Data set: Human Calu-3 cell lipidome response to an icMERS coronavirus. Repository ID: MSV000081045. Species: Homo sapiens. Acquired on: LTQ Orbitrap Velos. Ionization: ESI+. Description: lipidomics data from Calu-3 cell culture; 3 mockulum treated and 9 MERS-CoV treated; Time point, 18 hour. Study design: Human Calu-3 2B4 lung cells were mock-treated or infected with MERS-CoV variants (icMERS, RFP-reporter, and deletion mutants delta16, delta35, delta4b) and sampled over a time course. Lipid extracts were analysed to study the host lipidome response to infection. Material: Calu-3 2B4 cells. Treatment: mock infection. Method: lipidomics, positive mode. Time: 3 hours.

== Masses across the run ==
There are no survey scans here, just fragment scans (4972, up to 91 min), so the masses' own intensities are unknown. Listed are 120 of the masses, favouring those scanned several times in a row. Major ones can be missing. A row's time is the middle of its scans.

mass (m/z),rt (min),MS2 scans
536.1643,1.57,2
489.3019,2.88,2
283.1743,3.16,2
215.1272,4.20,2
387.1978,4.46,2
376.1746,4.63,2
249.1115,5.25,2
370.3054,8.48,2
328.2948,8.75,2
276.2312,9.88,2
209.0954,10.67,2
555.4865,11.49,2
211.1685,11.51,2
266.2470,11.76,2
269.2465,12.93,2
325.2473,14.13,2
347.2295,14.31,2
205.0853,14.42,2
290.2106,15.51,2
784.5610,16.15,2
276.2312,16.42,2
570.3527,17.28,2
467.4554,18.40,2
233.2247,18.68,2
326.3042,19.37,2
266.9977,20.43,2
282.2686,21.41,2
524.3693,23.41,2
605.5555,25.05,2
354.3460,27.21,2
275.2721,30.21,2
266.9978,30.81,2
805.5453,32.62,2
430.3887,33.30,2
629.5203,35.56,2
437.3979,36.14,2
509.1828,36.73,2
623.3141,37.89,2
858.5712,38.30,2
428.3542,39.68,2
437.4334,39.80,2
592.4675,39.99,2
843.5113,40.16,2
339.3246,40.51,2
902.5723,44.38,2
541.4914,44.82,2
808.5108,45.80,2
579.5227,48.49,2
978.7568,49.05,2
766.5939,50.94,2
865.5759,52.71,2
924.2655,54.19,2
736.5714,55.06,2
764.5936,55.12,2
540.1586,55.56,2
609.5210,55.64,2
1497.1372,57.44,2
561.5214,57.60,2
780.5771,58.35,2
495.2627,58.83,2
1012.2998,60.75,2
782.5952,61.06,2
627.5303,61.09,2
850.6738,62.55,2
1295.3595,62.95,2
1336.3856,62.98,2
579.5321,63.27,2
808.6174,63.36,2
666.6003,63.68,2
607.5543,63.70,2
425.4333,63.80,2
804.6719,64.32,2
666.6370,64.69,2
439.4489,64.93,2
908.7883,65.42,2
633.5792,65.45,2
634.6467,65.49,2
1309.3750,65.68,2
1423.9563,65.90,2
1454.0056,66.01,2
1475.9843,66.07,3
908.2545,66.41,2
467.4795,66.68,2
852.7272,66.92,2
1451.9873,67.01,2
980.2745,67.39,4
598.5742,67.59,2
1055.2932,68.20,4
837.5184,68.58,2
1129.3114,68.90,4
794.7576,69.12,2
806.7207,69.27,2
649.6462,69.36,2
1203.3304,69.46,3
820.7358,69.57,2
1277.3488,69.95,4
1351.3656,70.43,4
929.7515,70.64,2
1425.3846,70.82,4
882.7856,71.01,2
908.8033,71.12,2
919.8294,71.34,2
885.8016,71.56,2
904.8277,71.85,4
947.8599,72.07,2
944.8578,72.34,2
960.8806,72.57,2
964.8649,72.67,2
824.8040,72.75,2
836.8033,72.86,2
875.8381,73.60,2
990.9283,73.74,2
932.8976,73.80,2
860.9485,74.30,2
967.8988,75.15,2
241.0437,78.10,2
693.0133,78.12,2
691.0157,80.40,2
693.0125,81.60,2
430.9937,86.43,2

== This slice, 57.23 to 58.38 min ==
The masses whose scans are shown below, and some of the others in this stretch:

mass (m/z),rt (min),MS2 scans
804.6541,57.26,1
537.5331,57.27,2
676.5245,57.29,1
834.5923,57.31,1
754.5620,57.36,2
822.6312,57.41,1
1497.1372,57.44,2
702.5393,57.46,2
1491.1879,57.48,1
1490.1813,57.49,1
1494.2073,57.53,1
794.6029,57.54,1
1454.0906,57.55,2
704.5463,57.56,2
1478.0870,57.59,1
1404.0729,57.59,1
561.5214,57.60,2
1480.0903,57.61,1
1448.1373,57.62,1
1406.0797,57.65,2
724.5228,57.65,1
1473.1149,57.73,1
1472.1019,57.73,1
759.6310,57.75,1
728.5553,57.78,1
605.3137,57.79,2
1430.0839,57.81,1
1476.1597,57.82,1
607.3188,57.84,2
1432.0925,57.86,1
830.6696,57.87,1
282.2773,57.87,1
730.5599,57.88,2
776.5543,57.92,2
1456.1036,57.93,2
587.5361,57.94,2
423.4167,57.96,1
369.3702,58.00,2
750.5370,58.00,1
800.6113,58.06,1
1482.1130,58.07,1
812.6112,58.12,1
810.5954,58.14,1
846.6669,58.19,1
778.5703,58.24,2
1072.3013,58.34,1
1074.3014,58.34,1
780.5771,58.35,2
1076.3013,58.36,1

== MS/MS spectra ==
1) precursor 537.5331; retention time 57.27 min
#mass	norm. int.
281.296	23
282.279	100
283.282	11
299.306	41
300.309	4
Tentatively N-[2-(hexadecanoylamino)ethyl]hexadecanamide, CCCCCCCCCCCCCCCC(=O)NCCNC(=O)CCCCCCCCCCCCCCC or a related isomer (C34H68N2O2, [M+H]+). (p = 0.68). Class: Fatty Acyls.
Peak formulas, by exact mass: 281.296 C18H37N2+ | 282.279 C18H36NO+ | 299.306 C18H39N2O+

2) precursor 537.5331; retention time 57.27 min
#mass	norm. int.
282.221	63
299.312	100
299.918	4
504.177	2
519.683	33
Ion formula probably C34H69N2O2+. A better scan would help confirm this. Some main peaks are unassigned, so the spectrum may be mixed.

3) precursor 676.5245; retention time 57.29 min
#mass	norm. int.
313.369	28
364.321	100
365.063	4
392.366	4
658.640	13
Ion formula probably C37H75NO7P+. (p = 0.78).
Peak formulas, by exact mass: 364.321 C23H42NO2+

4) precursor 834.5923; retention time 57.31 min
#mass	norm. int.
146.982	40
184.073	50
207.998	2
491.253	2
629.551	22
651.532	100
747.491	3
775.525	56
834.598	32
Ion formula probably C46H86NNaO8P+. (p = 0.59). Class: Glycerophospholipids.
Peak formulas, by exact mass: 146.982 C2H5NaO4P+ | 629.551 C41H73O4+ | 775.525 C43H77NaO8P+ (loss of C3H9N) | 834.598 precursor

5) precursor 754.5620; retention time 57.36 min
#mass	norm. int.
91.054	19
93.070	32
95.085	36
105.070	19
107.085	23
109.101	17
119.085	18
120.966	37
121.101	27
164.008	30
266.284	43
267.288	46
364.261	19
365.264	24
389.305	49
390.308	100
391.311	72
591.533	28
By mass alone: 121.101 C9H13+, 119.085 C9H11+, 109.101 C8H13+, 107.085 C8H11+, 105.070 C8H9+, 95.085 C7H11+, 93.070 C7H9+, 91.054 C7H7+.

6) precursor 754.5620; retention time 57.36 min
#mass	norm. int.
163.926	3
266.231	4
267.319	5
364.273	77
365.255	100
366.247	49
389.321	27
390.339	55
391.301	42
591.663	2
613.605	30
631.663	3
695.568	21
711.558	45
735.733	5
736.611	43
Neutral losses: HNCO to 711.558. Tentative formulas, best first: C43H82NO5P2+ 0.14.

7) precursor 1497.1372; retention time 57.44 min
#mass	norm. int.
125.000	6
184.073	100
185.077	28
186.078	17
Ion formula probably C82H164NO17P2+. A better scan would help confirm this. (p = 0.77).
Peak formulas, by exact mass: 125.000 C2H6O4P+ | 184.073 C5H15NO4P+

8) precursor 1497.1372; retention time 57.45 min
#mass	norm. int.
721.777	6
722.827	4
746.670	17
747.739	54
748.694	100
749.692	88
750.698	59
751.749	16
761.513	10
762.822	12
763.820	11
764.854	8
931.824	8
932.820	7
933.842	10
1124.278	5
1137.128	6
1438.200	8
Ion formula probably C82H164NO17P2+. A better scan would help confirm this. Some main peaks are unassigned, so the spectrum may be mixed.

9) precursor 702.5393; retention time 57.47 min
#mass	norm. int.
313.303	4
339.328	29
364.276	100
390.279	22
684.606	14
Ion formula probably C39H77NO7P+. (p = 0.62)

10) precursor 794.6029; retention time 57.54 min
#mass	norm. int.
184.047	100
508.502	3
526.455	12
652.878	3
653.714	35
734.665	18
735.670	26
Ion formula probably C46H85NO7P+. A better scan would help confirm this.

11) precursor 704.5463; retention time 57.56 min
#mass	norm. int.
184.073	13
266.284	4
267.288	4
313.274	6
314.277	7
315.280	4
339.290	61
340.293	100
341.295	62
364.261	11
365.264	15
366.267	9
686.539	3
Ion formula probably C39H77NO7P+. (p = 0.86) Class: Glycerophospholipids. The selected precursor is its M+2 isotope peak.

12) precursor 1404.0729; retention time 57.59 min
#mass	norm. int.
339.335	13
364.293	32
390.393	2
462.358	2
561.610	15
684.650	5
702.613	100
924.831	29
Ion formula probably C78H153N2O14P2+. This ion alone may not settle the call. Some main peaks are unassigned, so the spectrum may be mixed.

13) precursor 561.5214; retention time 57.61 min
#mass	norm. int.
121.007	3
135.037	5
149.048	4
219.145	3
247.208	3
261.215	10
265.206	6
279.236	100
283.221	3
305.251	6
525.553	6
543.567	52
Ion formula probably C37H69O3+. A better scan would help confirm this. Some main peaks are unassigned, so the spectrum may be mixed.

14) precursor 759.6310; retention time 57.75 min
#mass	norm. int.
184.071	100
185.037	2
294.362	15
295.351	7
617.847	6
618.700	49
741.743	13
Ion formula probably C43H88N2O6P+. A better scan would help confirm this. Some main peaks are unassigned, so the spectrum may be mixed.

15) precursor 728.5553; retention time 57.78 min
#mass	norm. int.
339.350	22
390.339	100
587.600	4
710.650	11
Ion formula probably C41H79NO7P+. A better scan would help confirm this.

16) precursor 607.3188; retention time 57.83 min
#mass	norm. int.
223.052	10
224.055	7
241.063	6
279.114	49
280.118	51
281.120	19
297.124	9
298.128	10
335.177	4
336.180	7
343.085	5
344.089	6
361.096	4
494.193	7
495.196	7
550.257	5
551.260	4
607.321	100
Ion formula probably C33H51O6P2+. The selected precursor is its M+2 isotope peak.

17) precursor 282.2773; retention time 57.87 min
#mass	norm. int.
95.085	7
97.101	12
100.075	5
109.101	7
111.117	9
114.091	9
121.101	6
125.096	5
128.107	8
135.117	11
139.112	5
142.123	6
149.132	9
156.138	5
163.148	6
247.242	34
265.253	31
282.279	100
Tentatively the lipid FA 18:1 amide (C18H35NO, [M+H]+). (p = 0.61).
Peak formulas, by exact mass: 95.085 C7H11+ | 97.101 C7H13+ | 100.075 C5H10NO+ | 109.101 C8H13+ | 111.117 C8H15+ | 114.091 C6H12NO+ | 121.101 C9H13+ | 125.096 C8H13O+ | 128.107 C7H14NO+ | 135.117 C10H15+ | 139.112 C9H15O+ | 142.123 C8H16NO+ | 149.132 C11H17+ | 156.138 C9H18NO+ | 247.242 C18H31+ (loss of H2O + NH3) | 265.253 C18H33O+ (loss of NH3) | 282.279 precursor

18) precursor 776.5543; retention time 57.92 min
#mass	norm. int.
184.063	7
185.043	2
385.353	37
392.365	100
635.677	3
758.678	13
The ion is C45H79NO7P+. (p = 0.98) Class: Glycerophospholipids. A better scan would help confirm this.

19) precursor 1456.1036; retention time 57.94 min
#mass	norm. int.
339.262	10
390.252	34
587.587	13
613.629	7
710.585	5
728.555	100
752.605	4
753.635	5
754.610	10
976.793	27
Ion formula probably C82H157N2O14P2+. This ion alone may not settle the call. Some main peaks are unassigned, so the spectrum may be mixed.

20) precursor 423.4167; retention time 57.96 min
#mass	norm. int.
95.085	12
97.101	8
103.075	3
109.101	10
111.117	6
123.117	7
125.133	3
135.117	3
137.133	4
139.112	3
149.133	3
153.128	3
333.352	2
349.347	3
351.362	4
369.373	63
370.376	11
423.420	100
Tentative formulas, best first: C28H55O2+ 0.65. The first would be C28H54O2 as [M+H]+. Under C28H55O2+: peaks explained: 369.373 C24H49O2+, 351.362 C24H47O+, 349.347 C24H45O+, 153.128 C10H17O+, 149.133 C11H17+, 139.112 C9H15O+, 137.133 C10H17+, 135.117 C10H15+, 123.117 C9H15+, 111.117 C8H15+, 109.101 C8H13+, 103.075 C5H11O2+, 97.101 C7H13+, 95.085 C7H11+.

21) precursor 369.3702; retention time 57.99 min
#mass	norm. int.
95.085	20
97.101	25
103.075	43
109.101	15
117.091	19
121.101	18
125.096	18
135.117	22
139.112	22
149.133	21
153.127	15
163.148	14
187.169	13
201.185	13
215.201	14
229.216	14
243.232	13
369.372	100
Ion formula probably C24H49O2+. (p = 0.89). Class: Fatty Acyls.
Peak formulas, by exact mass: 95.085 C7H11+ | 97.101 C7H13+ | 103.075 C5H11O2+ | 109.101 C8H13+ | 117.091 C6H13O2+ | 121.101 C9H13+ | 125.096 C8H13O+ | 135.117 C10H15+ | 139.112 C9H15O+ | 149.133 C11H17+ | 153.127 C10H17O+ | 163.148 C12H19+ | 187.169 C11H23O2+ | 201.185 C12H25O2+ | 215.201 C13H27O2+ | 229.216 C14H29O2+ | 243.232 C15H31O2+ | 369.372 precursor

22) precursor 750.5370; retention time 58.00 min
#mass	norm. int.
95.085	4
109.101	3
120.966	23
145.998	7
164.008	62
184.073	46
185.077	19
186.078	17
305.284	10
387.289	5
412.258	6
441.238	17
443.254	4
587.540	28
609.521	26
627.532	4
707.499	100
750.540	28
Ion formula probably C41H78NNaO7P+. (p = 0.83). Class: Glycerophospholipids. A better scan would help confirm this.
Peak formulas, by exact mass: 145.998 C2H6NNaO3P+ | 164.008 C2H8NNaO4P+ | 305.284 C21H37O+ | 387.289 C25H39O3+ | 412.258 C20H40NNaO4P+ | 441.238 C21H39NaO6P+ | 587.540 C39H71O3+ | 609.521 C39H70NaO3+ | 707.499 C39H73NaO7P+ (loss of C2H5N) | 750.540 precursor

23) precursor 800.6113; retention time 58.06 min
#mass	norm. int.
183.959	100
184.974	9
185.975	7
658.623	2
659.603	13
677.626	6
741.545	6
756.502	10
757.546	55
Ion formula probably C45H87NO8P+. Some main peaks are unassigned, so the spectrum may be mixed.

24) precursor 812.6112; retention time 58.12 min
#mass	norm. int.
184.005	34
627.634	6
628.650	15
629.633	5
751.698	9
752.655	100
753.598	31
Ion formula probably C46H87NO8P+. A better scan would help confirm this. Some main peaks are unassigned, so the spectrum may be mixed.

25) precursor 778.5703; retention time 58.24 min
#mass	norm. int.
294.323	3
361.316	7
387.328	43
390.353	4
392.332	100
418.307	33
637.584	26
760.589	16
Ion formula probably C45H81NO7P+. (p = 0.71).
Peak formulas, by exact mass: 392.332 C28H42N+ | 418.307 C22H45NO4P+

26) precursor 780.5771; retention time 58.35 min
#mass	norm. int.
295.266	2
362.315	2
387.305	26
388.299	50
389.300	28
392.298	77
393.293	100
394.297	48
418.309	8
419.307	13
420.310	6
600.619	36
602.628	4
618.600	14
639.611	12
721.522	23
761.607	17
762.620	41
Ion formula probably C45H81NO7P+. The selected precursor is its M+2 isotope peak.

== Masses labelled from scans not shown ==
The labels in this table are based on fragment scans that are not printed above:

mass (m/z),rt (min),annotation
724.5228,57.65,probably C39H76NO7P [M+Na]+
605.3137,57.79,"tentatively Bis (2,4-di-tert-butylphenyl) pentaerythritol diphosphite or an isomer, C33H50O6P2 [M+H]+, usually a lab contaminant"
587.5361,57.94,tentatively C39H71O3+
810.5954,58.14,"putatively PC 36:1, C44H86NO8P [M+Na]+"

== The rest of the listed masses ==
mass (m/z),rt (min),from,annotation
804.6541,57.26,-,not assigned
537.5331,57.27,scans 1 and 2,"tentatively N-[2-(hexadecanoylamino)ethyl]hexadecanamide or an isomer, C34H68N2O2 [M+H]+, usually a lab contaminant"
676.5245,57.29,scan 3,tentatively C37H75NO7P+
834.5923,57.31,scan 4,tentatively C46H86NNaO8P+
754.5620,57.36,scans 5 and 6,not assigned
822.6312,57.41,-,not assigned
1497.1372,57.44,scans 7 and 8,tentatively C82H164NO17P2+
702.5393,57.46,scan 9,tentatively C39H77NO7P+
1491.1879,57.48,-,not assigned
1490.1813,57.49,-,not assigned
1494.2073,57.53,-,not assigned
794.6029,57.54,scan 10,tentatively C46H85NO7P+
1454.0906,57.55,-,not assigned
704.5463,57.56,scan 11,perhaps an isotope peak of C39H77NO7P+
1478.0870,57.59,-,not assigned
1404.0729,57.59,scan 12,tentatively C78H153N2O14P2+ (the spectrum may be mixed)
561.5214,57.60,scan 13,tentatively C37H69O3+ (the spectrum may be mixed)
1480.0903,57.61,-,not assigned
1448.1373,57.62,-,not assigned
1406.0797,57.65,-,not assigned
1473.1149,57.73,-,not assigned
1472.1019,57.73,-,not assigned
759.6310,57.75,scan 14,tentatively C43H88N2O6P+ (the spectrum may be mixed)
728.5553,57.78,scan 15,tentatively C41H79NO7P+
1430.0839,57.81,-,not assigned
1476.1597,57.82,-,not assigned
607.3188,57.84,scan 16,perhaps an isotope peak of C33H51O6P2+
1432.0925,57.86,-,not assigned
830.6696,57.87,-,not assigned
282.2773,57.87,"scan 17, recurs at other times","tentatively FA 18:1 amide, C18H35NO [M+H]+, usually a lab contaminant (perhaps background, or a peak's tail)"
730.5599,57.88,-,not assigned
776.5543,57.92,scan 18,probably C45H79NO7P+
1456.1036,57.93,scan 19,tentatively C82H157N2O14P2+ (the spectrum may be mixed)
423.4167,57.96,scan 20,not assigned
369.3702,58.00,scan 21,tentatively C24H49O2+
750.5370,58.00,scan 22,tentatively C41H78NNaO7P+
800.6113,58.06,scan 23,tentatively C45H87NO8P+ (the spectrum may be mixed)
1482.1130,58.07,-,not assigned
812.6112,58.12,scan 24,tentatively C46H87NO8P+ (the spectrum may be mixed)
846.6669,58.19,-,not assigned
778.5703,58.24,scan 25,tentatively C45H81NO7P+
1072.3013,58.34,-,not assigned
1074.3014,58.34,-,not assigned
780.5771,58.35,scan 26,perhaps an isotope peak of C45H81NO7P+
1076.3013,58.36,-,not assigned